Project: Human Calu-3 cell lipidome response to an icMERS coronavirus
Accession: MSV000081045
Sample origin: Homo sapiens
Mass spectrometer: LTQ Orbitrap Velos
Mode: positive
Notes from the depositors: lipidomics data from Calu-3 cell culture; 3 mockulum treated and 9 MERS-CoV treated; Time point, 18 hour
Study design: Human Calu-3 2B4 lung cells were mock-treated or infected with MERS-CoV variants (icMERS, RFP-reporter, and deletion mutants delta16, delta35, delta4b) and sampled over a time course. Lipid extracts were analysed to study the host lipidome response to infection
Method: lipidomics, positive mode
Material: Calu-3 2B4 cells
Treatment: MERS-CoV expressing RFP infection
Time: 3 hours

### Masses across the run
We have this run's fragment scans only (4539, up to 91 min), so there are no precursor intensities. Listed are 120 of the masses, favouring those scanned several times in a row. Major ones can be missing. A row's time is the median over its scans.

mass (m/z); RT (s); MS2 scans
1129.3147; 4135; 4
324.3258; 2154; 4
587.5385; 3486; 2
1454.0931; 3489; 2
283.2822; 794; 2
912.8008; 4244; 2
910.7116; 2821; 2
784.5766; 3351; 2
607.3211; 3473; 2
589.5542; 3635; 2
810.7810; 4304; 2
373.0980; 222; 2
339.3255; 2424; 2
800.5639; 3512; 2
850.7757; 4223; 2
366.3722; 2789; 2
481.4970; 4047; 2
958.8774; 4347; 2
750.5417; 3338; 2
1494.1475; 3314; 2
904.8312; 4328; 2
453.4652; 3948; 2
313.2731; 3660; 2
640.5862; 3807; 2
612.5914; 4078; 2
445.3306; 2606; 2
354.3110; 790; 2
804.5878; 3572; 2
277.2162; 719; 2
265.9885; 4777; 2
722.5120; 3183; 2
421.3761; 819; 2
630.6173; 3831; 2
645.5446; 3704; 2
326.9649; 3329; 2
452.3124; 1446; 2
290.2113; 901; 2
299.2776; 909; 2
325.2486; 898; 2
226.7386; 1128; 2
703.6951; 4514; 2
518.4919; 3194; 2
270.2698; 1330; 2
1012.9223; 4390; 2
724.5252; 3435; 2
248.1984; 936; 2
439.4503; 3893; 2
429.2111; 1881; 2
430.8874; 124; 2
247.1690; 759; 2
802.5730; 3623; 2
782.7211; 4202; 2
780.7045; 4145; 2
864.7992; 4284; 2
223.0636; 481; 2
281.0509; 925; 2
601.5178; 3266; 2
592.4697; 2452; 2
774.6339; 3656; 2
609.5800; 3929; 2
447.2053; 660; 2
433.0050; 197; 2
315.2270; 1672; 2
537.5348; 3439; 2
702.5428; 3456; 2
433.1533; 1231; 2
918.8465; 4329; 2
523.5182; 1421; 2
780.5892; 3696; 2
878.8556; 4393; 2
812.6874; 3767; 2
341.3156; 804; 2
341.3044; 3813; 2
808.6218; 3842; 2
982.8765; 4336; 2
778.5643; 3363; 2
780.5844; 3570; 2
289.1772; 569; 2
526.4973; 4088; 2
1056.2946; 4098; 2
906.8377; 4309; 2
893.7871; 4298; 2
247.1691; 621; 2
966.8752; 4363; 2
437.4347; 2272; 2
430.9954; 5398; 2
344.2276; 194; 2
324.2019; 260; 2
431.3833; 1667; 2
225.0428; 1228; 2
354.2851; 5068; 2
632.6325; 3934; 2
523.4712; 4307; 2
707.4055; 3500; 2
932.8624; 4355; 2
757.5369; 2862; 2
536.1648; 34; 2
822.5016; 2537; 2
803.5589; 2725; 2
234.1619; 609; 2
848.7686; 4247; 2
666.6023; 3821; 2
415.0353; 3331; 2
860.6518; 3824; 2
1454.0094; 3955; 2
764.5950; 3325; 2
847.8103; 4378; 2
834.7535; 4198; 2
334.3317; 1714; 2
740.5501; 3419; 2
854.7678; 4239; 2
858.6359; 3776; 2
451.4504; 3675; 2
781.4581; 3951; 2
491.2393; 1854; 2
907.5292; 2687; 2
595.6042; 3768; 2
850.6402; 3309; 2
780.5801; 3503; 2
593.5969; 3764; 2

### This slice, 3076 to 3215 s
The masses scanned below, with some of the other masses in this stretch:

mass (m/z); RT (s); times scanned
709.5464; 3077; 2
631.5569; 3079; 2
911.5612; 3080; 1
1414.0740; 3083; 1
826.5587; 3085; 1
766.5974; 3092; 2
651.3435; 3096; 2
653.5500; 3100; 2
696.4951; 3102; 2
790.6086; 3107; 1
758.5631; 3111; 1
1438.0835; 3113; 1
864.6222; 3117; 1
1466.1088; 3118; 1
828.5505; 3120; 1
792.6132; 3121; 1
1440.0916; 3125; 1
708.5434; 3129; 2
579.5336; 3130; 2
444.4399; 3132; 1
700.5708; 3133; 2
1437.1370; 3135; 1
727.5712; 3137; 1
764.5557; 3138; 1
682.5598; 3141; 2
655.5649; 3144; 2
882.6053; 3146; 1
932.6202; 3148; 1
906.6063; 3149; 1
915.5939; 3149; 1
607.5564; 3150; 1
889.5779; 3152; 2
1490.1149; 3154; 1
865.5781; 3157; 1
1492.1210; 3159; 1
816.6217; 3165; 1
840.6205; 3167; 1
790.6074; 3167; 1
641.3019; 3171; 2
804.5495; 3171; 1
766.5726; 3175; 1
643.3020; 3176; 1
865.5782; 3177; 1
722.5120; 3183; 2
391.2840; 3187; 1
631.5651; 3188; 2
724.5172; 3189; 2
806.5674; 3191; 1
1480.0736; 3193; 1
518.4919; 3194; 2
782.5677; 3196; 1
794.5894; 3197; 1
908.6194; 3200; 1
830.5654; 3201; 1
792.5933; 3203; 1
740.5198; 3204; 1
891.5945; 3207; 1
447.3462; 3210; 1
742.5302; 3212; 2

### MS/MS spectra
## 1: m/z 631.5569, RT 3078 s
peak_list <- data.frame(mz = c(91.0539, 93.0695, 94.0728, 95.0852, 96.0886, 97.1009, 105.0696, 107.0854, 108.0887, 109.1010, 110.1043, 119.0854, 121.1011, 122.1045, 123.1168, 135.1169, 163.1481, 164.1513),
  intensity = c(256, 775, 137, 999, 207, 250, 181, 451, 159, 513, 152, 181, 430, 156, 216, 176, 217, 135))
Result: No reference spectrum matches. Formula: undetermined. Low-mass fragments fit 163.1481 C12H19+, 135.1169 C10H15+, 123.1168 C9H15+, 121.1011 C9H13+, 119.0854 C9H11+, 109.1010 C8H13+, 107.0854 C8H11+, 105.0696 C8H9+, 97.1009 C7H13+, 95.0852 C7H11+, 93.0695 C7H9+, 91.0539 C7H7+. Commonly read as 91.0539 (benzyl or tropylium), though other structures fit.

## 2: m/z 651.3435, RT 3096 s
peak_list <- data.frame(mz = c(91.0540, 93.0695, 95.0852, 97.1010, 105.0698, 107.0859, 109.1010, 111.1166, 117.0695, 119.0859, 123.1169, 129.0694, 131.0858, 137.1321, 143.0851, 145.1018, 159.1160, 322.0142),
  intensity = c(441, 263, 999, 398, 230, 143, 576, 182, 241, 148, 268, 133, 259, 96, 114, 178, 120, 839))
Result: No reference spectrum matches. Formula: undetermined. Low-mass fragments fit 145.1018 C11H13+, 143.0851 C11H11+, 137.1321 C10H17+, 131.0858 C10H11+, 129.0694 C10H9+, 123.1169 C9H15+, 119.0859 C9H11+, 117.0695 C9H9+, 111.1166 C8H15+, 109.1010 C8H13+, 107.0859 C8H11+, 105.0698 C8H9+, 97.1010 C7H13+, 95.0852 C7H11+, 93.0695 C7H9+, 91.0540 C7H7+. Commonly read as 91.0540 (benzyl or tropylium), though other structures fit.

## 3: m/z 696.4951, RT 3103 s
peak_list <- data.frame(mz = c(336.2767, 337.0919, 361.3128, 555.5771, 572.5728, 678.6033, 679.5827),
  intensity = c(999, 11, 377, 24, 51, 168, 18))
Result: The ion is C39H71NO7P+. This scan alone may not settle the call.

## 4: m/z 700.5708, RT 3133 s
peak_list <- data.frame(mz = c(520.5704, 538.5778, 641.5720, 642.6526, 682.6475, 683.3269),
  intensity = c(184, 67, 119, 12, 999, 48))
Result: Ion formula probably C40H78NO8+. This scan alone may not settle the call. Some main peaks are unassigned, so the spectrum may be mixed.

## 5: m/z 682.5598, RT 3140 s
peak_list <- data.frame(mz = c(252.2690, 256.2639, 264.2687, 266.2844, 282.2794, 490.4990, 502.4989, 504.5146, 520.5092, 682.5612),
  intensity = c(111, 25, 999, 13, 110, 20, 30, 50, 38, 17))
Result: Probably HexCer 34:1;O2, C40H77NO8, as [M+H-H2O]+. Confidence 0.81.
Peak assignments: m/z 252.2690 C17H34N+ | m/z 264.2687 C18H34N+ | m/z 282.2794 C18H36NO+ | m/z 504.5146 C34H66NO+ | m/z 682.5612 precursor

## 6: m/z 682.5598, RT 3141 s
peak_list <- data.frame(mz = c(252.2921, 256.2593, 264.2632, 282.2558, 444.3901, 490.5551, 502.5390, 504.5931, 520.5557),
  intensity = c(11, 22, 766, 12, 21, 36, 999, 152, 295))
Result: Ion formula probably C40H76NO7+. This scan alone may not settle the call.

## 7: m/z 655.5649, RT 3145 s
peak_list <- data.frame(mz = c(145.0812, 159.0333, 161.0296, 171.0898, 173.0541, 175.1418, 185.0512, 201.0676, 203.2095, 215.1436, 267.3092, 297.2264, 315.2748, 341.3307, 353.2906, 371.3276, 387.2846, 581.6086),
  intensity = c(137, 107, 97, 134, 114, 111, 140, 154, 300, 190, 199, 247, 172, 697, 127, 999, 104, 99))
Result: The ion is C43H75O4+. This scan alone may not settle the call.

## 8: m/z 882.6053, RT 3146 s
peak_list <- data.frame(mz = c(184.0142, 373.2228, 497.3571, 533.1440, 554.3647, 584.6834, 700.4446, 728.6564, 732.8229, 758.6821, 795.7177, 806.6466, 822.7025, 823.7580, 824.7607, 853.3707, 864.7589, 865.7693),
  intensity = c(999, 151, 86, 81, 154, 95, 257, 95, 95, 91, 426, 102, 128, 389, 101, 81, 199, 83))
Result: Ion formula probably C45H89NO13P+. Another ion of the same compound would help confirm this.

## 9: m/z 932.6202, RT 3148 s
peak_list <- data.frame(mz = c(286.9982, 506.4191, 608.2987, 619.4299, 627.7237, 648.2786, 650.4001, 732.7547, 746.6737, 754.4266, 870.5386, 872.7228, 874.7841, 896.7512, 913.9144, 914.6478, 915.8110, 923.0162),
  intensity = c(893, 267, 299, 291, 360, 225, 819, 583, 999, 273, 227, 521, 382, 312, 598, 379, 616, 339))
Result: Ion formula probably C49H91NO13P+. This scan alone may not settle the call.

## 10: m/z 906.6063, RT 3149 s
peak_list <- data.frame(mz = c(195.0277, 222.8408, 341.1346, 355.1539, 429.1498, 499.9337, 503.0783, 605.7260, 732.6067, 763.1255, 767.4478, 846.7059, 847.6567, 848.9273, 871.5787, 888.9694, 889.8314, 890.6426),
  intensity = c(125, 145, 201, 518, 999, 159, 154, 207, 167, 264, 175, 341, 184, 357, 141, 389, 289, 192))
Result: Ion formula probably C47H89NO13P+. This scan alone may not settle the call.

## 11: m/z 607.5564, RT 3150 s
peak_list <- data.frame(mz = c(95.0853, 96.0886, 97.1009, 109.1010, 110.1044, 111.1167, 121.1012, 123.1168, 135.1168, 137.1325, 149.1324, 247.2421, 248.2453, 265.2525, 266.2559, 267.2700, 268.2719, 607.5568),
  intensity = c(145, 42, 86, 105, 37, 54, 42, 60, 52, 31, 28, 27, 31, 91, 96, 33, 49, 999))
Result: Ion formula probably C39H73O4+. What was isolated is the M+2 isotope of that ion. Confidence 0.71.

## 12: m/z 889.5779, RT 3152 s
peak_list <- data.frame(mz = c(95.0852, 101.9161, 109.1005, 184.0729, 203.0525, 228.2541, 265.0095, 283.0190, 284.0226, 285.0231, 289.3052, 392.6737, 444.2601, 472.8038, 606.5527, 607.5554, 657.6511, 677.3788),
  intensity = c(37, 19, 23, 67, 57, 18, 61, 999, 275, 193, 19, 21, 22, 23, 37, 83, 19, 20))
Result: Ion formula probably C47H86O13P+. Another ion of the same compound would help confirm this.

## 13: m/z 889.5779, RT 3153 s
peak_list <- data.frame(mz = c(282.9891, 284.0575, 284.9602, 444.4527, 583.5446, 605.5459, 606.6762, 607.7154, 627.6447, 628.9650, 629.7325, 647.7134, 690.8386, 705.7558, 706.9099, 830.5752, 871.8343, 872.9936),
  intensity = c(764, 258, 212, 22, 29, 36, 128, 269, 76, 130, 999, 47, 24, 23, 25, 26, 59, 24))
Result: Ion formula probably C47H86O13P+. Another ion of the same compound would help confirm this. Some main peaks are unassigned, so the spectrum may be mixed.

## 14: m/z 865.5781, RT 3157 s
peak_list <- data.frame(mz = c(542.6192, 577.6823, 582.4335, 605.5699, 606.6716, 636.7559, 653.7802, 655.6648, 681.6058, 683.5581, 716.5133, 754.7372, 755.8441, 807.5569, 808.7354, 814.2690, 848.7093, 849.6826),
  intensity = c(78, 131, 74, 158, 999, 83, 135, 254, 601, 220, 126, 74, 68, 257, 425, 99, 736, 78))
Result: Ion formula probably C45H86O13P+. Another ion of the same compound would help confirm this.

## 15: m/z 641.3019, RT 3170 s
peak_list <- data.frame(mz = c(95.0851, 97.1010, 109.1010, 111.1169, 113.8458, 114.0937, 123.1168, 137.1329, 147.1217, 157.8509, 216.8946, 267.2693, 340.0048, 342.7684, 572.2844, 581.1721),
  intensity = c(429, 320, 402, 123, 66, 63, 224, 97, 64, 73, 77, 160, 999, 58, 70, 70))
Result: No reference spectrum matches. Formula: undetermined. Low-mass fragments fit 137.1329 C10H17+, 123.1168 C9H15+, 111.1169 C8H15+, 109.1010 C8H13+, 97.1010 C7H13+, 95.0851 C7H11+.

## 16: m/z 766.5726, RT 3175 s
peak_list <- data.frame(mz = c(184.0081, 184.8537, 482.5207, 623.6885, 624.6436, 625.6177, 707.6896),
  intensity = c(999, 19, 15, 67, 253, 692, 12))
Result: Ion formula probably C44H81NO7P+. Confidence 0.71.
Peak assignments: m/z 625.6177 C43H79NO+•

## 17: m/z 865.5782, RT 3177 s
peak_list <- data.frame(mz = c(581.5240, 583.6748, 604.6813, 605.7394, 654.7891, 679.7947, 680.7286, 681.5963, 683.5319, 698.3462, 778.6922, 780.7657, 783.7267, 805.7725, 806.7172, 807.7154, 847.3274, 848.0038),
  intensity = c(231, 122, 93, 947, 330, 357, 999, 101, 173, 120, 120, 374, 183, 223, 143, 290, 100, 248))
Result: Ion formula probably C45H86O13P+. Another ion of the same compound would help confirm this. Some main peaks are unassigned, so the spectrum may be mixed.

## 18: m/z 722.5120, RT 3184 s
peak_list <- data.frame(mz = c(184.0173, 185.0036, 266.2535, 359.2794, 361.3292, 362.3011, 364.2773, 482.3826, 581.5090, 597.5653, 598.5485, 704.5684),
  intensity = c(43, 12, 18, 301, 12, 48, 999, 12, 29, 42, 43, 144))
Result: Ion formula probably C41H73NO7P+. Confidence 0.86. Class: Glycerophospholipids. This scan alone may not settle the call.

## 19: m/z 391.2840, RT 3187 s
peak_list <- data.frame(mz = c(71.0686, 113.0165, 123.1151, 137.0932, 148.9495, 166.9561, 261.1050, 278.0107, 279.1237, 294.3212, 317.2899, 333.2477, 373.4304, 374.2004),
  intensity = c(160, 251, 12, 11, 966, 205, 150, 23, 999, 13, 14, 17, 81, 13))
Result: Ion formula probably C24H39O4+. This scan alone may not settle the call. Some main peaks are unassigned, so the spectrum may be mixed.

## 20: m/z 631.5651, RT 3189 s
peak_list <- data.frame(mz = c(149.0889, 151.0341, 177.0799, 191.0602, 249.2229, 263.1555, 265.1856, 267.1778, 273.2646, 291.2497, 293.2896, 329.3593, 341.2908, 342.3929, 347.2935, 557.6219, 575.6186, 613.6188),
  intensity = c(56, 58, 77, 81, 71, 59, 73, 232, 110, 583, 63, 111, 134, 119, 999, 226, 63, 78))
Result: The ion is C41H75O4+. This scan alone may not settle the call.

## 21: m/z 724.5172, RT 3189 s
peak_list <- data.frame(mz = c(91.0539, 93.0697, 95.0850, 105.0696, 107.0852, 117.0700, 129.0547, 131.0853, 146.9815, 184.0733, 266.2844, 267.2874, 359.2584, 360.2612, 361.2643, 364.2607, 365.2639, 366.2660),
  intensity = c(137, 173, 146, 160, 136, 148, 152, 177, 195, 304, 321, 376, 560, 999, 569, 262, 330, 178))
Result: Ion formula probably C41H73NO7P+. What was isolated is the M+2 isotope of that ion. Confidence 0.88.

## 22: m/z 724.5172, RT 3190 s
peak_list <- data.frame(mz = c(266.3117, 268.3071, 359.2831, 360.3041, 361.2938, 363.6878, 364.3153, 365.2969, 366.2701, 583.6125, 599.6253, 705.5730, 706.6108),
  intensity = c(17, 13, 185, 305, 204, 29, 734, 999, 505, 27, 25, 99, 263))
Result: Ion formula probably C41H73NO7P+. What was isolated is the M+2 isotope of that ion.

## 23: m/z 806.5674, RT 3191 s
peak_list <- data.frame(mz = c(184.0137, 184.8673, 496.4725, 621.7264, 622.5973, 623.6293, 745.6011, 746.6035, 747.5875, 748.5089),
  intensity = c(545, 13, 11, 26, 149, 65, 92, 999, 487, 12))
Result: Ion formula probably C46H81NO8P+. This scan alone may not settle the call. Some main peaks are unassigned, so the spectrum may be mixed.

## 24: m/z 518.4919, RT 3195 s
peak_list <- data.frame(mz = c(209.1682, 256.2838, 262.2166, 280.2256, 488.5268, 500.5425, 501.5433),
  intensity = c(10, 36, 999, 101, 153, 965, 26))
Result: The ion is C34H64NO2+. This scan alone may not settle the call. Some main peaks are unassigned, so the spectrum may be mixed.

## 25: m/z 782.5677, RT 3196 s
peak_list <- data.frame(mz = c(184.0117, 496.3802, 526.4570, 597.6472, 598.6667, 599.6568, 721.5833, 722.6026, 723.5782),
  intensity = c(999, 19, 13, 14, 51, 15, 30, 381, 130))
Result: Ion formula probably C44H81NO8P+. This scan alone may not settle the call.

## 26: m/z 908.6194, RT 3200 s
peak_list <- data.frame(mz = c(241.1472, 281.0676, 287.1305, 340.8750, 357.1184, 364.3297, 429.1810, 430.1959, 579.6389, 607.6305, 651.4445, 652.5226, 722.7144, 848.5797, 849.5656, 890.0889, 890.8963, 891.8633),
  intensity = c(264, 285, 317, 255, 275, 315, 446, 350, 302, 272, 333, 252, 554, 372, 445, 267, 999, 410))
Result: Ion formula probably C47H91NO13P+. This scan alone may not settle the call.

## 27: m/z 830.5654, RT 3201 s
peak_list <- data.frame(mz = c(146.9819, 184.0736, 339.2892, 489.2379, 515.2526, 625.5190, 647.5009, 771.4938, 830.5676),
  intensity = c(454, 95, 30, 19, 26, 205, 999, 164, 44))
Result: Ion C46H82NNaO8P+, likely [M+Na]+ of C46H82NO8P; structure open. Confidence 0.78.
Peak assignments: m/z 146.9819 C2H5NaO4P+ | m/z 771.4938 C43H73NaO8P+ | m/z 830.5676 precursor

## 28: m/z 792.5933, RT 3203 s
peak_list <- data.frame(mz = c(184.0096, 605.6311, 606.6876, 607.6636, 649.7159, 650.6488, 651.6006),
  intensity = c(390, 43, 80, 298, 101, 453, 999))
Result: Ion formula probably C46H83NO7P+. This scan alone may not settle the call. Some main peaks are unassigned, so the spectrum may be mixed.

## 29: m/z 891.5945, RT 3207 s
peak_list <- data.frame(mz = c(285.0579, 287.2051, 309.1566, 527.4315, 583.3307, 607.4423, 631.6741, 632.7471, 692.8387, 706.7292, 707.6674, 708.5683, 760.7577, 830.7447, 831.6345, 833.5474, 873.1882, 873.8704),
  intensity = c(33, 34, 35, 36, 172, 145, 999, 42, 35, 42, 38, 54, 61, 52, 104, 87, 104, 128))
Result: Tentatively the lipid PI 38:2 (C47H87O13P, [M+H]+). This scan alone may not settle the call. Confidence 0.69.
Peak assignments: m/z 607.4423 C32H63O10+

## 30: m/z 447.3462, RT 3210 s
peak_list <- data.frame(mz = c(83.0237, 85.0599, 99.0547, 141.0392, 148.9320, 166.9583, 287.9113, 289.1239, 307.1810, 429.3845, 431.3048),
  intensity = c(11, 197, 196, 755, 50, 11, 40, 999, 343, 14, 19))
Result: Ion formula probably C28H47O4+. This scan alone may not settle the call. Some main peaks are unassigned, so the spectrum may be mixed.

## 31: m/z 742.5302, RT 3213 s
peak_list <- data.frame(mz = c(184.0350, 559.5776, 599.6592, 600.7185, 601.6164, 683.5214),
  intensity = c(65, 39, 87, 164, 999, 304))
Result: Ion formula probably C41H75NO8P+. What was isolated is the M+2 isotope of that ion.

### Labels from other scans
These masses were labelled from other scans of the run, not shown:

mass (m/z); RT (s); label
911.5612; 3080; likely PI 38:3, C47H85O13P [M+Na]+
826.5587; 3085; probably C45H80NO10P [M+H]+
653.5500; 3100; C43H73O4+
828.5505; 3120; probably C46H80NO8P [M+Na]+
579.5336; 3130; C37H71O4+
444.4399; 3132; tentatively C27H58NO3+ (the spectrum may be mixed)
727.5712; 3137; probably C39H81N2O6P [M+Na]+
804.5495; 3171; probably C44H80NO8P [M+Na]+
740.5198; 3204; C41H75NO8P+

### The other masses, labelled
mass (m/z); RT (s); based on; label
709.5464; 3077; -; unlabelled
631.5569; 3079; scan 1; unlabelled
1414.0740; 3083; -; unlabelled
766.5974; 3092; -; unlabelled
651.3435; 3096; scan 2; unlabelled
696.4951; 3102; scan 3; probably C39H71NO7P+
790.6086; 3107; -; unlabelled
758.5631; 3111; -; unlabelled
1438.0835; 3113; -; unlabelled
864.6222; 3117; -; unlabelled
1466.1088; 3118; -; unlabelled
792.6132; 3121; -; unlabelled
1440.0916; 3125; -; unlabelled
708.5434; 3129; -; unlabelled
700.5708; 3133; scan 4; tentatively C40H78NO8+ (the spectrum may be mixed)
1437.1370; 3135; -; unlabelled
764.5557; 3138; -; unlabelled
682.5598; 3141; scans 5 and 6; likely HexCer 34:1;O2, C40H77NO8 [M+H-H2O]+
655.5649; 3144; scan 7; probably C43H75O4+
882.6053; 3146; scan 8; tentatively C45H89NO13P+
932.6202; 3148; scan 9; tentatively C49H91NO13P+
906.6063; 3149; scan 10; tentatively C47H89NO13P+
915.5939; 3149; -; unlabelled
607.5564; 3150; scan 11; perhaps an isotope peak of C39H73O4+
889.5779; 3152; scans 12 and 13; tentatively C47H86O13P+
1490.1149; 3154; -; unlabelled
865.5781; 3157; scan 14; tentatively C45H86O13P+
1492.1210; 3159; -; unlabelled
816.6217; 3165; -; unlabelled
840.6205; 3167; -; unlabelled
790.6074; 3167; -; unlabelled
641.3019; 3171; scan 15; unlabelled
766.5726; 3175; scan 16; tentatively C44H81NO7P+
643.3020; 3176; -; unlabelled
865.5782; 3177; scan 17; tentatively C45H86O13P+ (the spectrum may be mixed)
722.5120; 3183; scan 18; tentatively C41H73NO7P+
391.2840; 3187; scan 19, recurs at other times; tentatively C24H39O4+ (the spectrum may be mixed) (perhaps background, or a peak's tail)
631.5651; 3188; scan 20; probably C41H75O4+
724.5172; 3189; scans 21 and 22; perhaps an isotope peak of C41H73NO7P+
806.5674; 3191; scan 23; tentatively C46H81NO8P+ (the spectrum may be mixed)
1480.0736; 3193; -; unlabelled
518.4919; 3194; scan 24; probably C34H64NO2+ (the spectrum may be mixed)
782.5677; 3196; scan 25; tentatively C44H81NO8P+
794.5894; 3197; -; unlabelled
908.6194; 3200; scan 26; tentatively C47H91NO13P+
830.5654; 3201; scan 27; probably C46H82NO8P [M+Na]+
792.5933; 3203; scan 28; tentatively C46H83NO7P+ (the spectrum may be mixed)
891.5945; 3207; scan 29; tentatively PI 38:2, C47H87O13P [M+H]+
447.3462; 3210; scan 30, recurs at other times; tentatively C28H47O4+ (the spectrum may be mixed) (perhaps background, or a peak's tail)
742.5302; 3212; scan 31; perhaps an isotope peak of C41H75NO8P+